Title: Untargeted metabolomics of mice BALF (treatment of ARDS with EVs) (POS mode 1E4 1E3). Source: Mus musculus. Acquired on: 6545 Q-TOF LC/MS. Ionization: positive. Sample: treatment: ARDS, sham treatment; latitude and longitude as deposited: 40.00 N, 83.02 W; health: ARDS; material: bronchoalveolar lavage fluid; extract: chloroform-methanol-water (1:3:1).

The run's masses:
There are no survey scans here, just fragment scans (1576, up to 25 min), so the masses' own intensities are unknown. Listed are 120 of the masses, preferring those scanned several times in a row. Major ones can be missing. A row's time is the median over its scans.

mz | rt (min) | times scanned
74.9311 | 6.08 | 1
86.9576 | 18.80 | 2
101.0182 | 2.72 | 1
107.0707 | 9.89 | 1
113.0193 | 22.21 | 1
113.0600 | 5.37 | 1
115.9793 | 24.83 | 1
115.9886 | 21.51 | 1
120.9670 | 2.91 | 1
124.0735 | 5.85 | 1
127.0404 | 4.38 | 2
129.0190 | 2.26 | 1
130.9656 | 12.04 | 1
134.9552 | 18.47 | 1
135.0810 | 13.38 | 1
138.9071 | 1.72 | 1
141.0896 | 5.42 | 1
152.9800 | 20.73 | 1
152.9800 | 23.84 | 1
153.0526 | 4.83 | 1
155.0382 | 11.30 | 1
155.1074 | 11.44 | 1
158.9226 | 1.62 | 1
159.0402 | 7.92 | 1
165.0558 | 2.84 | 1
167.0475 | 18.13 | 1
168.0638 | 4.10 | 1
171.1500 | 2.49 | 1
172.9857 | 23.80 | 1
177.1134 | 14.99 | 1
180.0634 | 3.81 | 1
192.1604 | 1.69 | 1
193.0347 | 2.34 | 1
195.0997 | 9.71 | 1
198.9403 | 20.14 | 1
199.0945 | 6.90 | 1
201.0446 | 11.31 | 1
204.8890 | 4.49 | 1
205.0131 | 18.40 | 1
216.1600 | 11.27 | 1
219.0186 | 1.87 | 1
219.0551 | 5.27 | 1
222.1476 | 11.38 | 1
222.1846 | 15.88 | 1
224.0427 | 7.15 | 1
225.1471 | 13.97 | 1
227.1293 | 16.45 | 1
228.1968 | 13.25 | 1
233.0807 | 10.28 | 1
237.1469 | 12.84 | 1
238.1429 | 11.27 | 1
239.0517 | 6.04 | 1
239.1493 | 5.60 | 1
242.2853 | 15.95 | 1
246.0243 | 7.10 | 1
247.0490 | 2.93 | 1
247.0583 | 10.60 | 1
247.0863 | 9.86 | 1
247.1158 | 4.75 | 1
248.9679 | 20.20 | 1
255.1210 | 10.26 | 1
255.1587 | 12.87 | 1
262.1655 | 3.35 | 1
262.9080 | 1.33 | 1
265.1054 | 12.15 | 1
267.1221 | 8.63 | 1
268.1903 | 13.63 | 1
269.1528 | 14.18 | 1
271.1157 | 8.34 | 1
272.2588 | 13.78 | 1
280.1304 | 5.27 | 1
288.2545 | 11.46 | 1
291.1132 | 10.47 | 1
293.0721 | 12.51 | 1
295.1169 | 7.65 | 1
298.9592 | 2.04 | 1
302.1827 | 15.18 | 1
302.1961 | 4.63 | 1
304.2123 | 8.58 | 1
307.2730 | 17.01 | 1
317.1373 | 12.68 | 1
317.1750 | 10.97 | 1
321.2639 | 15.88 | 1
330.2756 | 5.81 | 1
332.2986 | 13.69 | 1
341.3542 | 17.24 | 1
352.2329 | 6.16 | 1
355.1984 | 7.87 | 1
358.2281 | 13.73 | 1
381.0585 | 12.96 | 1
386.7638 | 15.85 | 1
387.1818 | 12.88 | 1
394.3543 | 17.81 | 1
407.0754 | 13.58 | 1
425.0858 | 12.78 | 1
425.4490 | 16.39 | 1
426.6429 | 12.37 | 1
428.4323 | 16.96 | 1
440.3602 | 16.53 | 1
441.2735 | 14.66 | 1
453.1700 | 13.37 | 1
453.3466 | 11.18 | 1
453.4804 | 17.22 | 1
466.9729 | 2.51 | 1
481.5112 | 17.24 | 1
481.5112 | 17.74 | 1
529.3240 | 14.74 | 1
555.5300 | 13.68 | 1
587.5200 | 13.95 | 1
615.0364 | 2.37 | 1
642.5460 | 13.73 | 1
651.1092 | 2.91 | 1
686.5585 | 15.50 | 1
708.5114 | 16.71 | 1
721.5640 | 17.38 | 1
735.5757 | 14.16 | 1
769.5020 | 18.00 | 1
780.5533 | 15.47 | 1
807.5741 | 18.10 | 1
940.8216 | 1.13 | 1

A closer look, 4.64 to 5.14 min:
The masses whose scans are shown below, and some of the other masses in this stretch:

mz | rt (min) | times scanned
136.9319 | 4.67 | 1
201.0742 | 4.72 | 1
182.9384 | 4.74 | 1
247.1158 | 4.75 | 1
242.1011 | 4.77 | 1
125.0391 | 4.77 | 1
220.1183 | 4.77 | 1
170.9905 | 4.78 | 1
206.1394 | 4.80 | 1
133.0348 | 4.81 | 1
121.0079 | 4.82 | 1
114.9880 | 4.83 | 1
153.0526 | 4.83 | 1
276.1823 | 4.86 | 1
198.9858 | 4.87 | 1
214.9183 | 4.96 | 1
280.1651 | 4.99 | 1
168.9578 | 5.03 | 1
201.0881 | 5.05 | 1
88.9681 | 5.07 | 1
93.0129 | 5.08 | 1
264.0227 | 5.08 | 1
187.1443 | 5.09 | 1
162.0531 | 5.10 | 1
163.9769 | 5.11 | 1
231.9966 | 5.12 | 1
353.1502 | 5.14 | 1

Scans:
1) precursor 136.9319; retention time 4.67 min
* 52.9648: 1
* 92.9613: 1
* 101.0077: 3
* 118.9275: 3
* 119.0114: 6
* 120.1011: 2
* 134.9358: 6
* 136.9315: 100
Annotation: Likely inorganic or metal-containing ion. This scan alone may not settle the call. (p = 0.78)

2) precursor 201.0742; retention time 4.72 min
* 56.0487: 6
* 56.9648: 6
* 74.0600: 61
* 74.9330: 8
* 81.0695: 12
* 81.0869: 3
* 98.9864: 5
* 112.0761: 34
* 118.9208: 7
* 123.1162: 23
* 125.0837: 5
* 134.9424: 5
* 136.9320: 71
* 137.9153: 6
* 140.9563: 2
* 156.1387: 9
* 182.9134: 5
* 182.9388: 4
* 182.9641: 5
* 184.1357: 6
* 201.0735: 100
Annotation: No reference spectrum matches. Formula: undetermined.

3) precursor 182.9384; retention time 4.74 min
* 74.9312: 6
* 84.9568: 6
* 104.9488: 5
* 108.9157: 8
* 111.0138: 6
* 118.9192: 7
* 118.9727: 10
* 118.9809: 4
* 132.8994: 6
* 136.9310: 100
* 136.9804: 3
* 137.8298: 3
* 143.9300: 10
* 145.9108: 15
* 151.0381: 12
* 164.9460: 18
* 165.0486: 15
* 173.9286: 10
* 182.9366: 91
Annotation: Likely inorganic or metal-containing ion. This scan alone may not settle the call. (p = 0.78)

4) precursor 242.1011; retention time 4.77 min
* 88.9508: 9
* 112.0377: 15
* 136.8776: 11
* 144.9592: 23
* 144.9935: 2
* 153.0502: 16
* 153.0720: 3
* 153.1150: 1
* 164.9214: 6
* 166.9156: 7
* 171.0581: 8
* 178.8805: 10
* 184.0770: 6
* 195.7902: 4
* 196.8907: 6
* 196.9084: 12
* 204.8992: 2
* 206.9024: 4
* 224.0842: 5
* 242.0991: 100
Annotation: Best ion formula, uncertain: C9H17NNaO5+.

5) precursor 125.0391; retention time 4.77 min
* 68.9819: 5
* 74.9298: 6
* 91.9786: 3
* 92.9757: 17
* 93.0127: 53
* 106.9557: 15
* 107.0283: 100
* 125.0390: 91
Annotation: Reads as aluminium adduct ion (AlC2H10O4+). (p = 0.79)

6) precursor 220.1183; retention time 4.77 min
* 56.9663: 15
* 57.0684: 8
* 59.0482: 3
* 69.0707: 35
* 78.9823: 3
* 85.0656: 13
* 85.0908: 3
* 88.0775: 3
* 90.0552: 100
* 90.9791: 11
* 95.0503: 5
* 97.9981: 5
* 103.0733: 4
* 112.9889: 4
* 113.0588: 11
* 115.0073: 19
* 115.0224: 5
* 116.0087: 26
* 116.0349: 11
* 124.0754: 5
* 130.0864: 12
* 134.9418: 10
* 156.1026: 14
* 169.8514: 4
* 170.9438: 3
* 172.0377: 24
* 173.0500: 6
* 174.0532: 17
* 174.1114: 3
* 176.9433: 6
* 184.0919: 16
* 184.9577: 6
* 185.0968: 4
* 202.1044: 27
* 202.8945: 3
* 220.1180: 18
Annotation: Tentatively pantothenic acid, CC(C)(CO)C(O)C(=O)NCCC(=O)O (C9H17NO5, [M+H]+). (p = 0.58).
Peaks: 69.0707: C5H9+ (loss of C4H9NO5) | 85.0656: C5H9O+ (loss of C4H9NO4) | 90.0552: C3H8NO2+ (loss of C6H10O3) | 113.0588: C6H9O2+ (loss of C3H9NO3) | 116.0349: C4H6NO3+ (loss of C5H12O2) | 124.0754: C7H10NO+ | 130.0864: C6H12NO2+ (loss of C3H6O3) | 156.1026: C8H14NO2+ (loss of CH2O2 + H2O) | 220.1180: C9H18NO5+ precursor
Structure candidates for C9H17NO5 [M+H]+, most likely first: pantothenic acid, CC(C)(CO)C(O)C(=O)NCCC(=O)O (0.58) | 2-[(2,4-dihydroxy-3,3-dimethylbutanoyl)amino]propanoic acid, CC(NC(=O)C(O)C(C)(C)CO)C(=O)O (0.03) | none of these (0.39)

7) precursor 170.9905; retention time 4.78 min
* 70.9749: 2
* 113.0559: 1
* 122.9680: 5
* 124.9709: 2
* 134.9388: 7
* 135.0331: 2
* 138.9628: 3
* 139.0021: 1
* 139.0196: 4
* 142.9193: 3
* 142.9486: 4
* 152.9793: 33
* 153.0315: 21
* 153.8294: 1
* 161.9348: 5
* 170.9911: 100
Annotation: Reads as calcium adduct ion (CaC4H7N2OS+). (p = 0.69)

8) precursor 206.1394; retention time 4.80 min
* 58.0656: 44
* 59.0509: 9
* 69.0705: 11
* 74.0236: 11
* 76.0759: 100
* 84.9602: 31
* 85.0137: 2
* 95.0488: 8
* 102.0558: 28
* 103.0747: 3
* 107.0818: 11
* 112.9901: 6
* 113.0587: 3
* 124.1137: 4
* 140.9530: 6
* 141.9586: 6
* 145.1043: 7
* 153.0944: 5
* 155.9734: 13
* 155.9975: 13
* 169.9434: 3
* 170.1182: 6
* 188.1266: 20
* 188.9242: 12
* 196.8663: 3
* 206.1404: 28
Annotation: [M+H]+ of C9H19NO4, probably Dexpanthenol, CC(C)(CO)C(O)C(=O)NCCCO. (p = 0.82). Likely class: Fatty Acyls. This scan alone may not settle the call.
Peaks: 58.0656: C3H8N+ (loss of C6H12O4) | 69.0705: C5H9+ (loss of C4H11NO4) | 74.0236: C2H4NO2+ (loss of C7H16O2) | 76.0759: C3H10NO+ (loss of C6H10O3) | 95.0488: C6H7O+ | 102.0558: C4H8NO2+ (loss of C5H12O2) | 170.1182: C9H16NO2+ (loss of 2 H2O) | 206.1404: C9H20NO4+ precursor
Structure candidates for C9H19NO4 [M+H]+, most likely first: Dexpanthenol, CC(C)(CO)C(O)C(=O)NCCCO (0.82) | none of these (0.18)

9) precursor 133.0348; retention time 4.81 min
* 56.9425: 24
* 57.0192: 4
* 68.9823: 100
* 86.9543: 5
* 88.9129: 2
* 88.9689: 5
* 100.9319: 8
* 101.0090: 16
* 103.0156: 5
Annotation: Reads as magnesium adduct ion (MgC3H9O4+). (p = 0.74)

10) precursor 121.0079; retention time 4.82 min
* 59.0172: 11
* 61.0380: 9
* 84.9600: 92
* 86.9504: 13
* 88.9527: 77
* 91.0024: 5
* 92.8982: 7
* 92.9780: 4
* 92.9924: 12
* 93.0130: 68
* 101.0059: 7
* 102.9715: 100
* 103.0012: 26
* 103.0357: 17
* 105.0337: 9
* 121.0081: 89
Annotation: Likely inorganic or metal-containing ion. (p = 0.80)

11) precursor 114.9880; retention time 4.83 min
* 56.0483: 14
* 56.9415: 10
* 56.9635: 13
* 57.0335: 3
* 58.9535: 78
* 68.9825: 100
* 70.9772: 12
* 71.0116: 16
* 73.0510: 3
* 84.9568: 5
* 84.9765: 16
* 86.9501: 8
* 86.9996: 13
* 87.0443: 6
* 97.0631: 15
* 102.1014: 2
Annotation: Likely inorganic or metal-containing ion. (p = 0.80)

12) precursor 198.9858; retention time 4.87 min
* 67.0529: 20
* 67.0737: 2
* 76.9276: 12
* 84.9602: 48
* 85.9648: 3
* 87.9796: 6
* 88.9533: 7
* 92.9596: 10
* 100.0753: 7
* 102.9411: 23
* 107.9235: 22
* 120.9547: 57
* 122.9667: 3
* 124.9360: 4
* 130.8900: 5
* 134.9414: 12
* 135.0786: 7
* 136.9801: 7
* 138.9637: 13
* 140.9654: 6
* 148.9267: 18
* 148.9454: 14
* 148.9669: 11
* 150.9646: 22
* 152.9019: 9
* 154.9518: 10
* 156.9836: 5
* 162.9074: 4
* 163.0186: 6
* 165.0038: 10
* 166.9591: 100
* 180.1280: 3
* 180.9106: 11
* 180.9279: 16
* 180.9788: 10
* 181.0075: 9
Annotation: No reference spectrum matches. Formula: undetermined. Precursor loses CH4O to 166.9591, C2H4O2 to 138.9637.

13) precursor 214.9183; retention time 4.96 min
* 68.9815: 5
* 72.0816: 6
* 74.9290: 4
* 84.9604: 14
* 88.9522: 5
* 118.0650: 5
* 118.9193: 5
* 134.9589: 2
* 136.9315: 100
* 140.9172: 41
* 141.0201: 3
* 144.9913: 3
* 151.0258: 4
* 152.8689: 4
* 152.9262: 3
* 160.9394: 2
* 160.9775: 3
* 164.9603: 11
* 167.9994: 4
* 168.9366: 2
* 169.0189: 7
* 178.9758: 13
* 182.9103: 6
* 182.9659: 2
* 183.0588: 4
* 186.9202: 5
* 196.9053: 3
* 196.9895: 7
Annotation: Likely inorganic or metal-containing ion. (p = 0.80)

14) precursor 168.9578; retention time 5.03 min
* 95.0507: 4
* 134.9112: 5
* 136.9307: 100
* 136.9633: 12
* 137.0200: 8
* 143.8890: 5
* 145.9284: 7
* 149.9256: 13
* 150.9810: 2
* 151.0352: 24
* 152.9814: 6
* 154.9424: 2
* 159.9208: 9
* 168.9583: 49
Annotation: Likely inorganic or metal-containing ion. (p = 0.80)

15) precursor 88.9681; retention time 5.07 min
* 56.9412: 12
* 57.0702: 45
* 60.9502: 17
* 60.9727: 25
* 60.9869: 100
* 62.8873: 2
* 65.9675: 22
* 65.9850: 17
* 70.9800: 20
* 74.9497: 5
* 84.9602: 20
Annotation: Likely inorganic or metal-containing ion. (p = 0.80)

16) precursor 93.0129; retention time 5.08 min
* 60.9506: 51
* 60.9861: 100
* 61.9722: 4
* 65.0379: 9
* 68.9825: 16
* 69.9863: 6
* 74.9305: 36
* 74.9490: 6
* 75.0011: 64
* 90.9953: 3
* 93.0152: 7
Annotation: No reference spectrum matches. Formula: undetermined. Precursor loses H2O to 75.0011, CH4O to 60.9861.

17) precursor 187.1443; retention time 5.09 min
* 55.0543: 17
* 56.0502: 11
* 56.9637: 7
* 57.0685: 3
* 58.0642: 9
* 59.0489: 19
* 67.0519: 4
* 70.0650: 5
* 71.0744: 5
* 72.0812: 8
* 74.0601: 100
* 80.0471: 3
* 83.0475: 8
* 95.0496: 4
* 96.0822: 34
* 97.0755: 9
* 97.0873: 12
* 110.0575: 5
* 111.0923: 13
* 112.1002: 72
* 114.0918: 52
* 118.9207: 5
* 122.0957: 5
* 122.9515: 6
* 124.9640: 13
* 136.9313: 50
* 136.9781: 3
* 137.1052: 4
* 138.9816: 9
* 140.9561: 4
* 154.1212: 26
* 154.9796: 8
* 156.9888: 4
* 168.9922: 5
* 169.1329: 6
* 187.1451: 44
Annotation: Ion C9H19N2O2+, likely [M+H]+ of C9H18N2O2; structure open. (p = 0.86).
Peaks: 55.0543: C4H7+ (loss of C5H12N2O2) | 56.0502: C3H6N+ (loss of C6H13NO2) | 59.0489: C3H7O+ (loss of C6H12N2O) | 70.0650: C4H8N+ (loss of C5H11NO2) | 72.0812: C4H10N+ (loss of C5H9NO2) | 74.0601: C3H8NO+ (loss of C6H11NO) | 97.0755: C5H9N2+ (loss of C4H10O2) | 111.0923: C6H11N2+ (loss of C3H8O2) | 114.0918: C6H12NO+ (loss of C3H7NO) | 122.0957: C8H12N+ | 169.1329: C9H17N2O+ (loss of H2O) | 187.1451: C9H19N2O2+ precursor
Structure candidates for C9H18N2O2 [M+H]+, most likely first: CC1(C)CC(=NO)CC(C)(C)N1O (0.25) | 5-ethyl-3-hydroxy-2,2,4,4-tetramethyl-1-oxidoimidazol-1-ium, CCC1=[N+]([O-])C(C)(C)N(O)C1(C)C (0.11) | 3-hydroxy-2,2,4,4,6-pentamethyl-1-oxido-5H-pyrimidin-1-ium, CC1=[N+]([O-])C(C)(C)N(O)C(C)(C)C1 (0.07) | CC1=[N+]([O-])C(C)C(C)N(O)C1(C)C (0.05) | none of these (0.52)

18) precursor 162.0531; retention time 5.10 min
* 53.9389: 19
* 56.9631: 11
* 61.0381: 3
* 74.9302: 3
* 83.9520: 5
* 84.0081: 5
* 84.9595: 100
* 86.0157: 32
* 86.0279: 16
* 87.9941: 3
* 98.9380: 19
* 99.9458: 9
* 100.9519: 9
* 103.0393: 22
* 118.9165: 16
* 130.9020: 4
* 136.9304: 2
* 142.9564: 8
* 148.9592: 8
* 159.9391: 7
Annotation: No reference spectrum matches. Formula: undetermined.

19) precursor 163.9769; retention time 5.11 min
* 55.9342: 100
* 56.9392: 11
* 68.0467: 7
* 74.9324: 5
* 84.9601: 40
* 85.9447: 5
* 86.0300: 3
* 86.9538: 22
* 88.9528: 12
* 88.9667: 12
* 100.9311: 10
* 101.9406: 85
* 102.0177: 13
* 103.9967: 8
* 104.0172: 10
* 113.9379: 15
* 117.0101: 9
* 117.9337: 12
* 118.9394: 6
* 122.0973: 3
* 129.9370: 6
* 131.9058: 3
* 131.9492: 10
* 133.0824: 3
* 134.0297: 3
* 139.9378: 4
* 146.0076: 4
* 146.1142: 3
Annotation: Likely inorganic or metal-containing ion. (p = 0.80)

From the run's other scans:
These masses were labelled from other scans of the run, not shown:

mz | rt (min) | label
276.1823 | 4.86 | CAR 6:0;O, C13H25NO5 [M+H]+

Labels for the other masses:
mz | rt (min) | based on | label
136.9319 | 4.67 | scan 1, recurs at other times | probably an inorganic or metal-containing ion (perhaps background, or a peak's tail)
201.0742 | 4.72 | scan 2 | unknown
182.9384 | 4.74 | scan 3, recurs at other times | probably an inorganic or metal-containing ion (perhaps background, or a peak's tail)
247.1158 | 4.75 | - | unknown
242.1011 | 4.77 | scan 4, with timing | probably [M+Na]+ of the molecule that gives 220.1183 (tentatively pantothenic acid)
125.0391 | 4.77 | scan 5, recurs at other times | probably an aluminium adduct ion (perhaps background, or a peak's tail)
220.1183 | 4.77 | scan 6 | tentatively pantothenic acid, C9H17NO5 [M+H]+
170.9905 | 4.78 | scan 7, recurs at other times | probably a calcium adduct ion (perhaps background, or a peak's tail)
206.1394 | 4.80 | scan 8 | likely Dexpanthenol, C9H19NO4 [M+H]+
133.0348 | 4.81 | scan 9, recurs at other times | probably a magnesium adduct ion (perhaps background, or a peak's tail)
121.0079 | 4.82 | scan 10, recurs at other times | probably an inorganic or metal-containing ion (perhaps background, or a peak's tail)
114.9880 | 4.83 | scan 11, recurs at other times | probably an inorganic or metal-containing ion (perhaps background, or a peak's tail)
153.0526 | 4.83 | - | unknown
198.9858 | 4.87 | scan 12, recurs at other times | unknown (perhaps background, or a peak's tail)
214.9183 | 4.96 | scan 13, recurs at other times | probably an inorganic or metal-containing ion (perhaps background, or a peak's tail)
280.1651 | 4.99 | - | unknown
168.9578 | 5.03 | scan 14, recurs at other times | probably an inorganic or metal-containing ion (perhaps background, or a peak's tail)
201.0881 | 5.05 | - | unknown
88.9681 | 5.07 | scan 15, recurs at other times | probably an inorganic or metal-containing ion (perhaps background, or a peak's tail)
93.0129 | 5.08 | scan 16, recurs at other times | unknown (perhaps background, or a peak's tail)
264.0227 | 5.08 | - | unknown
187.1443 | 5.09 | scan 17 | probably C9H18N2O2 [M+H]+
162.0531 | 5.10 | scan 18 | unknown
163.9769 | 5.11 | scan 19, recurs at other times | probably an inorganic or metal-containing ion (perhaps background, or a peak's tail)
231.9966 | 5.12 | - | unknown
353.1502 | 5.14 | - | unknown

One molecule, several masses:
- At 4.77 min, 2 masses probably come from one molecule, tentatively pantothenic acid (C9H17NO5): 220.1183 [M+H]+ and 242.1011 [M+Na]+.